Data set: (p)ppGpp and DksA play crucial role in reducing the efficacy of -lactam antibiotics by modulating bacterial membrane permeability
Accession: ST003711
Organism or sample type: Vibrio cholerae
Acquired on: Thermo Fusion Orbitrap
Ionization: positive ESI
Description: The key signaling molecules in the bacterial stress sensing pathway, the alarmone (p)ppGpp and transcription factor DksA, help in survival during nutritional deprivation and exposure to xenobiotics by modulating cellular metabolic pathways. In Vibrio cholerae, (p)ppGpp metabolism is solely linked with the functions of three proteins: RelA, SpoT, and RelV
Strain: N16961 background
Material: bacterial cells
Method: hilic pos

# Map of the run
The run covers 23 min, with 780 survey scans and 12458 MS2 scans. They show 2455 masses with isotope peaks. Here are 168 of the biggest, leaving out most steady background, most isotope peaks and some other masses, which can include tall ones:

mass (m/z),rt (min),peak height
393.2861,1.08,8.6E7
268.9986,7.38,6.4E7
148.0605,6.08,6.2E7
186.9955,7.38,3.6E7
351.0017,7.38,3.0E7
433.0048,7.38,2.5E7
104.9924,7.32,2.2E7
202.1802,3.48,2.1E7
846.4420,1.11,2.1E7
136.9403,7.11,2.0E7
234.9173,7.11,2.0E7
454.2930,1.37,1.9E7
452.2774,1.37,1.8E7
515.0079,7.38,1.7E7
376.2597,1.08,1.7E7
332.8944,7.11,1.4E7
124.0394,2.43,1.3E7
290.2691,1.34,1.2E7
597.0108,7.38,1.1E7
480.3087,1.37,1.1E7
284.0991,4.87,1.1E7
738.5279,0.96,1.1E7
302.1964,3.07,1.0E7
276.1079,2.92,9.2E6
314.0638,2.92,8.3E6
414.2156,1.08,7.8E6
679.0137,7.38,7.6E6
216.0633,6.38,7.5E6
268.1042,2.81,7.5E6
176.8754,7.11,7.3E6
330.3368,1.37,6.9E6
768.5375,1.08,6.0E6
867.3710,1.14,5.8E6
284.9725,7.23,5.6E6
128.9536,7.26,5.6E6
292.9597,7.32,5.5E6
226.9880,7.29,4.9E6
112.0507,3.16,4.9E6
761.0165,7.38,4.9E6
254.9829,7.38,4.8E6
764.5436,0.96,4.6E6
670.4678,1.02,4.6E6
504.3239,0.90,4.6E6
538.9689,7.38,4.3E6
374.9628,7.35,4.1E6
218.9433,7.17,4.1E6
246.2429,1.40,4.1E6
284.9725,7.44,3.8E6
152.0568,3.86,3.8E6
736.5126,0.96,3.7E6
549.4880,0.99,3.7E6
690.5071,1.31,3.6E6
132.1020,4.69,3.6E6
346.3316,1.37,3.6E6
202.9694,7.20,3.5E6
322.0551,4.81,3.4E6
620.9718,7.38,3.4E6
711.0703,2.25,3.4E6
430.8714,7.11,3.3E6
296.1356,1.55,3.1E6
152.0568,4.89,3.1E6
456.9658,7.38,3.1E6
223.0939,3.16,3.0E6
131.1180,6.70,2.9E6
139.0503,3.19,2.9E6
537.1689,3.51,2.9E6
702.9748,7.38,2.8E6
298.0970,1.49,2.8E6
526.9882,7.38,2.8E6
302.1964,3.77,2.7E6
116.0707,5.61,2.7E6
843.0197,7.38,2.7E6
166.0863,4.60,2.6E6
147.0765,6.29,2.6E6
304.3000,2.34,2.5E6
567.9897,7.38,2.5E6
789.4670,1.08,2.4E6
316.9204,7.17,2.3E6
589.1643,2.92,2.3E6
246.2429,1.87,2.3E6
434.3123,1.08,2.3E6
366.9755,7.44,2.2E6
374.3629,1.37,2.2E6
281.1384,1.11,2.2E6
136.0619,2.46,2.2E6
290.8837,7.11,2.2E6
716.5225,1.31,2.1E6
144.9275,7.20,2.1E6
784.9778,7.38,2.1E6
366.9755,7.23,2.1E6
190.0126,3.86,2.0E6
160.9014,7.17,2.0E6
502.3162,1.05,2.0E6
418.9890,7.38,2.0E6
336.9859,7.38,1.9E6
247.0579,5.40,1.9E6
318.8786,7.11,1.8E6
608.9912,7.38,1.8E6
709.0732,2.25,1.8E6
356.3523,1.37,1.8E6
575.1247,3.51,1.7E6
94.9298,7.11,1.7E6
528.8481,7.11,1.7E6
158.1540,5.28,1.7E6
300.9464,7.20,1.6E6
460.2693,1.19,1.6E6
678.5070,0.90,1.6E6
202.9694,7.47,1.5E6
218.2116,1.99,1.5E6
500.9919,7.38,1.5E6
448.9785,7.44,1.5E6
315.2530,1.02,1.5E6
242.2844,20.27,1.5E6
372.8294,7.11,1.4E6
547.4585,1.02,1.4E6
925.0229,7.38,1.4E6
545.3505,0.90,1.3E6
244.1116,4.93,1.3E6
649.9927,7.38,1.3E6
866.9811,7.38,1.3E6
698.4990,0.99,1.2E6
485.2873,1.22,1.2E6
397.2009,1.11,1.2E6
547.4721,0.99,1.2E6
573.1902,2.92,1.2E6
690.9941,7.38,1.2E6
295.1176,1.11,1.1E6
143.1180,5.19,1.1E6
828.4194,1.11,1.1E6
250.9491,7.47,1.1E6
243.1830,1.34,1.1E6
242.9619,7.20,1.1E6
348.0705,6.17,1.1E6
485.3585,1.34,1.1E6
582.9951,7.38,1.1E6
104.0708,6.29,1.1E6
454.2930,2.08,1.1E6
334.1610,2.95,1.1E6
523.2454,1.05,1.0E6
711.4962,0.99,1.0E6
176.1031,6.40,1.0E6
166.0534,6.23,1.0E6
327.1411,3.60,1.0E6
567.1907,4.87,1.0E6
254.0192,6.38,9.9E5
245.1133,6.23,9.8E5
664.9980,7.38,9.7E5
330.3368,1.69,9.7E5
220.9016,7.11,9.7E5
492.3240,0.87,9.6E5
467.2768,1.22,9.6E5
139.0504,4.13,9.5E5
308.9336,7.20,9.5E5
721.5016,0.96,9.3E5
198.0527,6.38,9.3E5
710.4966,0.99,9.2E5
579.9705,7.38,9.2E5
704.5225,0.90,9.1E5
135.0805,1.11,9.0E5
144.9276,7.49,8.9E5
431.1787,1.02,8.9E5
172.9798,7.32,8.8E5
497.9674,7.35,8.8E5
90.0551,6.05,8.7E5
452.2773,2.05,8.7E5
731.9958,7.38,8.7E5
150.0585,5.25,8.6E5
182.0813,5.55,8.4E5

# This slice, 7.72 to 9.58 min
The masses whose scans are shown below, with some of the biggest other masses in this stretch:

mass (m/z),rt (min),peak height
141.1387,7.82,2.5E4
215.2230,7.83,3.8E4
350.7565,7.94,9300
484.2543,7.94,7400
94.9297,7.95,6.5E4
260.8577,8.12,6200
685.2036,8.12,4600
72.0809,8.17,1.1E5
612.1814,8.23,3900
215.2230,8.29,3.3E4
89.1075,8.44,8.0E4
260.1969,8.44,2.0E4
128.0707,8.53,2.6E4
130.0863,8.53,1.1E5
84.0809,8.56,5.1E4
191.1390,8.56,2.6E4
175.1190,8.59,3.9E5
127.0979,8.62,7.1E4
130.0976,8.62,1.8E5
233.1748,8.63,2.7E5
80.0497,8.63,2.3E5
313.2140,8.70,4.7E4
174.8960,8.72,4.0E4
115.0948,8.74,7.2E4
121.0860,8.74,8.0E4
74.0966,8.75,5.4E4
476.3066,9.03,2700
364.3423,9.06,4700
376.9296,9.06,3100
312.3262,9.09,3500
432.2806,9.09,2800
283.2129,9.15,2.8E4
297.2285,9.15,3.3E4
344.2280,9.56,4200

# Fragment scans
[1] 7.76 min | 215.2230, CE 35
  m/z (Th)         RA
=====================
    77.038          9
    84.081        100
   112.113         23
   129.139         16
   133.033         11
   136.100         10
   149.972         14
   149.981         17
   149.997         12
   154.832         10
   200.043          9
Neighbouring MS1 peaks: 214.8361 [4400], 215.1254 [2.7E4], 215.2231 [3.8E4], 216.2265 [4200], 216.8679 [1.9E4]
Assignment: C11H27N4+; most likely C11H26N4 as [M+H]+. No structure assigned. Class: Organonitrogen compounds. A better scan would help confirm this. The spectrum may be mixed.
Candidates for C11H26N4 [M+H]+, with the chance of each:
  C=NCCCNCCCCNCCCN 20%
  1,4,8,12-tetrazacyclopentadecane, C1CNCCCNCCNCCCNC1 6%
  1,4,7,11-tetrazacyclopentadecane, C1CCNCCNCCNCCCNC1 3%
  none of these 71%
Peaks:
  129.139 C7H17N2+ (C4H10N2 lost)
  112.113 C7H14N+
  84.081 C5H10N+
  77.038 C6H5+

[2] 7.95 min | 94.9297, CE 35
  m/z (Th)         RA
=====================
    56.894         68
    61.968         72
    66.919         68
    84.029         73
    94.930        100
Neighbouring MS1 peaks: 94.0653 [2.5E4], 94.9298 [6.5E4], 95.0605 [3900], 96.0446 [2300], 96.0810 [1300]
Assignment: Likely inorganic or metal-containing ion.

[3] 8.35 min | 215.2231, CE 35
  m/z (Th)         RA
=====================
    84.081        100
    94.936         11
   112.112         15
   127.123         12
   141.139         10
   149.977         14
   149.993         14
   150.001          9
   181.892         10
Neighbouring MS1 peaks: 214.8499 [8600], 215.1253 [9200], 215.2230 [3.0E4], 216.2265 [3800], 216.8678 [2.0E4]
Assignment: C11H27N4+; most likely C11H26N4 as [M+H]+. No structure assigned.
Peaks:
  141.139 C8H17N2+ (C3H10N2 lost)
  127.123 C7H15N2+ (C4H12N2 lost)
  112.112 C7H14N+
  84.081 C5H10N+

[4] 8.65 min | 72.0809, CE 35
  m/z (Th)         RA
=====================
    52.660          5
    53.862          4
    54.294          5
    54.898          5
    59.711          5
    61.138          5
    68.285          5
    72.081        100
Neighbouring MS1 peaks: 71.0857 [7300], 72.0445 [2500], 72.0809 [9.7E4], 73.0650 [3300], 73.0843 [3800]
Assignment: Ion formula C4H10N+; adduct and structure open. This ion alone may not settle the call.

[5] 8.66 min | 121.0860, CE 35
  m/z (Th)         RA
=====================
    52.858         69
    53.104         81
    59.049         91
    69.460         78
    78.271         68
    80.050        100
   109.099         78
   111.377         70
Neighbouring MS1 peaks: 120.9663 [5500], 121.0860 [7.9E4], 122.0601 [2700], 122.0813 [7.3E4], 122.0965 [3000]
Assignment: C5H13O3+; most likely C5H12O3 as [M+H]+. No structure assigned. Some main peaks are unassigned, so the spectrum may be mixed.

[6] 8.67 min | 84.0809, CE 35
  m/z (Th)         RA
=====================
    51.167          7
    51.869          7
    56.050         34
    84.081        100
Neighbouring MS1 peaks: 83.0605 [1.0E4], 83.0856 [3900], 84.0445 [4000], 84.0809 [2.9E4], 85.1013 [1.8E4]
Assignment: C5H10N+; most likely C5H9N as [M+H]+. No structure assigned. A better scan would help confirm this.
Candidates for C5H9N [M+H]+, with the chance of each:
  2-Methylbutyronitrile, CCC(C)C#N 29%
  1-methyl-1-azaspiro[2.2]pentane, CN1CC12CC2 3%
  none of these 68%
Peaks:
  84.081 C5H10N+ (precursor)
  56.050 C3H6N+ (C2H4 lost)

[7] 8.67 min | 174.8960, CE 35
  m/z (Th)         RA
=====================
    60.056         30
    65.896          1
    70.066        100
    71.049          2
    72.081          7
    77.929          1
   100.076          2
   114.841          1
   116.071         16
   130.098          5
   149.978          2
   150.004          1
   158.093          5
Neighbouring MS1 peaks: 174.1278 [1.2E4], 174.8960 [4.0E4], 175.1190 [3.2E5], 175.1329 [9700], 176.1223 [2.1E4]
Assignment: No confident formula. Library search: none. The spectrum may be mixed.

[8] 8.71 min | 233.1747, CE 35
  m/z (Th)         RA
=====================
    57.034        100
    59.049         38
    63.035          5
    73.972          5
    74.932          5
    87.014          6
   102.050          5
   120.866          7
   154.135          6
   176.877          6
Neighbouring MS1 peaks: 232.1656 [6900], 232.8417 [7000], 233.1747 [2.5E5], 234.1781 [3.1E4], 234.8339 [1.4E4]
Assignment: Ion formula C12H25O4+; adduct and structure open. A better scan would help confirm this.
Peaks:
  59.049 C3H7O+
  57.034 C3H5O+

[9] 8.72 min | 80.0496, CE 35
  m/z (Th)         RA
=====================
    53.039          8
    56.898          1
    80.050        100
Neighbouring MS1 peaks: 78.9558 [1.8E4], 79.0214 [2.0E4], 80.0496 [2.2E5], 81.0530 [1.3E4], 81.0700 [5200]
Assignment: Ion formula C5H6N+; adduct and structure open. A better scan would help confirm this.
Peaks:
  80.050 C5H6N+ (precursor)
  53.039 C4H5+ (HCN lost)

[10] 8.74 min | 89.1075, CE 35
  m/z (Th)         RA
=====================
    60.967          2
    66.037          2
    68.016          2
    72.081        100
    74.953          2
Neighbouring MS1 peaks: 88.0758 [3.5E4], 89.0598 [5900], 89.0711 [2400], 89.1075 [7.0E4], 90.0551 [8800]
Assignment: [M+H]+ of C4H12N2, probably Putrescine, NCCCCN. A better scan would help confirm this.
Candidates for C4H12N2 [M+H]+, with the chance of each:
  Putrescine, NCCCCN 89%
  none of these 11%
Peaks:
  72.081 C4H10N+ (NH3 lost)

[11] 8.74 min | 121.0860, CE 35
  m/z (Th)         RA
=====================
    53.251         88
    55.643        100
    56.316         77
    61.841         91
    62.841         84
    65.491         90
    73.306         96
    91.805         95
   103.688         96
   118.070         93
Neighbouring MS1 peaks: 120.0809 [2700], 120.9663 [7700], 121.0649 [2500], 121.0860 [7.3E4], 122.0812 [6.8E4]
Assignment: Ion formula C5H13O3+; adduct and structure open. A better scan would help confirm this. Some main peaks are unassigned, so the spectrum may be mixed.

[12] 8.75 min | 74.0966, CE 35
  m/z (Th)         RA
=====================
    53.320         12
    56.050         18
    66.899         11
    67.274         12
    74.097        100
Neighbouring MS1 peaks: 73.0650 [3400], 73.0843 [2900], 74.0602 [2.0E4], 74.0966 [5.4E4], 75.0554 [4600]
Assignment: Ion formula C4H12N+; adduct and structure open. A better scan would help confirm this.

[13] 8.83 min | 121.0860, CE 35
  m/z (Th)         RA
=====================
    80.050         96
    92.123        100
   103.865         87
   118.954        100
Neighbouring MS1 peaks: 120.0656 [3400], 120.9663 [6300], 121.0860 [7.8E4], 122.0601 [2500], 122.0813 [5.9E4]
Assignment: C5H13O3+; most likely C5H12O3 as [M+H]+. No structure assigned. Some main peaks are unassigned, so the spectrum may be mixed.

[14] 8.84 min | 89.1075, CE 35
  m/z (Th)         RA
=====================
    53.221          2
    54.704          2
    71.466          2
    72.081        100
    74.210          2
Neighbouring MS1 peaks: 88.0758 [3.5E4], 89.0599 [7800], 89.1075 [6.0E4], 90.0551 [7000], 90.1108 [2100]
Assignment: C4H13N2+; most likely C4H12N2 as [M+H]+. No structure assigned. A better scan would help confirm this.
Peaks:
  72.081 C4H10N+ (NH3 lost)

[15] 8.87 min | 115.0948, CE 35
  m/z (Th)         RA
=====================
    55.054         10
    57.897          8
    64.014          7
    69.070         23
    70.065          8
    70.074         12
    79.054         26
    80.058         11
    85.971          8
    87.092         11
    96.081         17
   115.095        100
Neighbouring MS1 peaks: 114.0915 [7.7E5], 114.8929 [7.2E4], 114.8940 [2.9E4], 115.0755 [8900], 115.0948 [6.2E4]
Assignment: Tentatively Caprolactam, OC1=NCCCCC1 (C6H11NO, [M+H]+). What was isolated is the M+1 isotope of that ion. The spectrum may be mixed.

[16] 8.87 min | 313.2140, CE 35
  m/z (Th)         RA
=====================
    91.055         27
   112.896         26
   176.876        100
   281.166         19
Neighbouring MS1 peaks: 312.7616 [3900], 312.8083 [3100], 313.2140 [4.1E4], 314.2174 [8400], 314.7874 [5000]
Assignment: Ion formula C16H34KO3+; adduct and structure open. This ion alone may not settle the call. Some main peaks are unassigned, so the spectrum may be mixed.

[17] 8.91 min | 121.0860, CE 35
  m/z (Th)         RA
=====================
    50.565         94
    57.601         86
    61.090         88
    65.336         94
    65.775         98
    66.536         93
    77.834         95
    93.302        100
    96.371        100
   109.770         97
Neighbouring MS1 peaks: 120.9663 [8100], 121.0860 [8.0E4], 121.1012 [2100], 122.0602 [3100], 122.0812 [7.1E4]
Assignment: Ion formula probably C5H13O3+. A better scan would help confirm this. Some main peaks are unassigned, so the spectrum may be mixed.

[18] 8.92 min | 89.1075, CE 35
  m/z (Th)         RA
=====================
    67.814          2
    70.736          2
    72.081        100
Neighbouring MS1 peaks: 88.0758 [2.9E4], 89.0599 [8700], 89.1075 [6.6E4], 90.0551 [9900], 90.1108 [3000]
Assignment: C4H13N2+; most likely C4H12N2 as [M+H]+. No structure assigned. A better scan would help confirm this.
Candidates for C4H12N2 [M+H]+, with the chance of each:
  Putrescine, NCCCCN 33%
  1,1-Dimethylethylenediamine, CN(C)CCN 4%
  N-Ethylethylenediamine, CCNCCN 4%
  none of these 59%
Peaks:
  72.081 C4H10N+ (NH3 lost)

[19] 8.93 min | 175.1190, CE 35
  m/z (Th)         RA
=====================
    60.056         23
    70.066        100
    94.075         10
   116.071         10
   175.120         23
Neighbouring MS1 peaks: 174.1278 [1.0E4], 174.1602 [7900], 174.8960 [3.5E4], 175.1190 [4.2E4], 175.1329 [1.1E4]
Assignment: [M+H]+ of C6H14N4O2, probably Arginine, NC(N)=NCCCC(N)C(=O)O. Class: Carboxylic acids and derivatives. The spectrum may be mixed.
Candidates for C6H14N4O2 [M+H]+, with the chance of each:
  Arginine, NC(N)=NCCCC(N)C(=O)O 89%
  none of these 11%
Peaks:
  175.120 C6H15N4O2+ (precursor)
  116.071 C5H10NO2+ (CH5N3 lost)
  70.066 C4H8N+

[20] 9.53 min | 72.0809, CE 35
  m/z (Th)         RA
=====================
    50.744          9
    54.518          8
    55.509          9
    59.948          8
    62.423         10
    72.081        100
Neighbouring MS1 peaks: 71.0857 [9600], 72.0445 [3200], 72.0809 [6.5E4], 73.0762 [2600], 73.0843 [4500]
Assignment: Ion formula probably C4H10N+. This ion alone may not settle the call.

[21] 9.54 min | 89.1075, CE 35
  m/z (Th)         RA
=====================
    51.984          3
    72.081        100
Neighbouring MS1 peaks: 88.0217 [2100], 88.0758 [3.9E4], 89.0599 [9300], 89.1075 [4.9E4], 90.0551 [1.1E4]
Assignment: C4H13N2+; most likely C4H12N2 as [M+H]+. No structure assigned. A better scan would help confirm this.
Peaks:
  72.081 C4H10N+ (NH3 lost)

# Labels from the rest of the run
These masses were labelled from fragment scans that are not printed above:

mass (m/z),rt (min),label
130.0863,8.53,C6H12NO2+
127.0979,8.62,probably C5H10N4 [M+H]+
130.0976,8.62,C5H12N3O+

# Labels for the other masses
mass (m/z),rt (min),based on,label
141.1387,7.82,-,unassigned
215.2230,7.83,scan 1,probably C11H26N4 [M+H]+ (the spectrum may be mixed)
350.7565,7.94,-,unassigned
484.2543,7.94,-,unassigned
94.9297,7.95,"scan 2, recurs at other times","probably an inorganic or metal-containing ion (perhaps background, or a peak's tail)"
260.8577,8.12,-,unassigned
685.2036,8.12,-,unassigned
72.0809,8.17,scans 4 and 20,probably C4H10N+
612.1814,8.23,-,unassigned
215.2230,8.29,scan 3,probably C11H26N4 [M+H]+
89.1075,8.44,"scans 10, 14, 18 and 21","likely Putrescine, C4H12N2 [M+H]+"
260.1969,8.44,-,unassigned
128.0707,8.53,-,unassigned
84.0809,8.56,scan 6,probably C5H9N [M+H]+
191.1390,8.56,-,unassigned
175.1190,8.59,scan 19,"likely Arginine, C6H14N4O2 [M+H]+ (the spectrum may be mixed)"
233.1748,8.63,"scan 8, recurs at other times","probably C12H25O4+ (perhaps background, or a peak's tail)"
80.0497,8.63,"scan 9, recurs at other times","probably C5H6N+ (perhaps background, or a peak's tail)"
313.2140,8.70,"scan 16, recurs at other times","probably C16H34KO3+ (the spectrum may be mixed) (perhaps background, or a peak's tail)"
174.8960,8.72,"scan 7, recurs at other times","unassigned (perhaps background, or a peak's tail)"
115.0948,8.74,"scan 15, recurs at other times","perhaps an isotope peak of C6H12NO+ (perhaps background, or a peak's tail)"
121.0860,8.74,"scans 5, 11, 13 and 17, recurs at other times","probably C5H12O3 [M+H]+ (the spectrum may be mixed) (perhaps background, or a peak's tail)"
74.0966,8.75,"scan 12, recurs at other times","probably C4H12N+ (perhaps background, or a peak's tail)"
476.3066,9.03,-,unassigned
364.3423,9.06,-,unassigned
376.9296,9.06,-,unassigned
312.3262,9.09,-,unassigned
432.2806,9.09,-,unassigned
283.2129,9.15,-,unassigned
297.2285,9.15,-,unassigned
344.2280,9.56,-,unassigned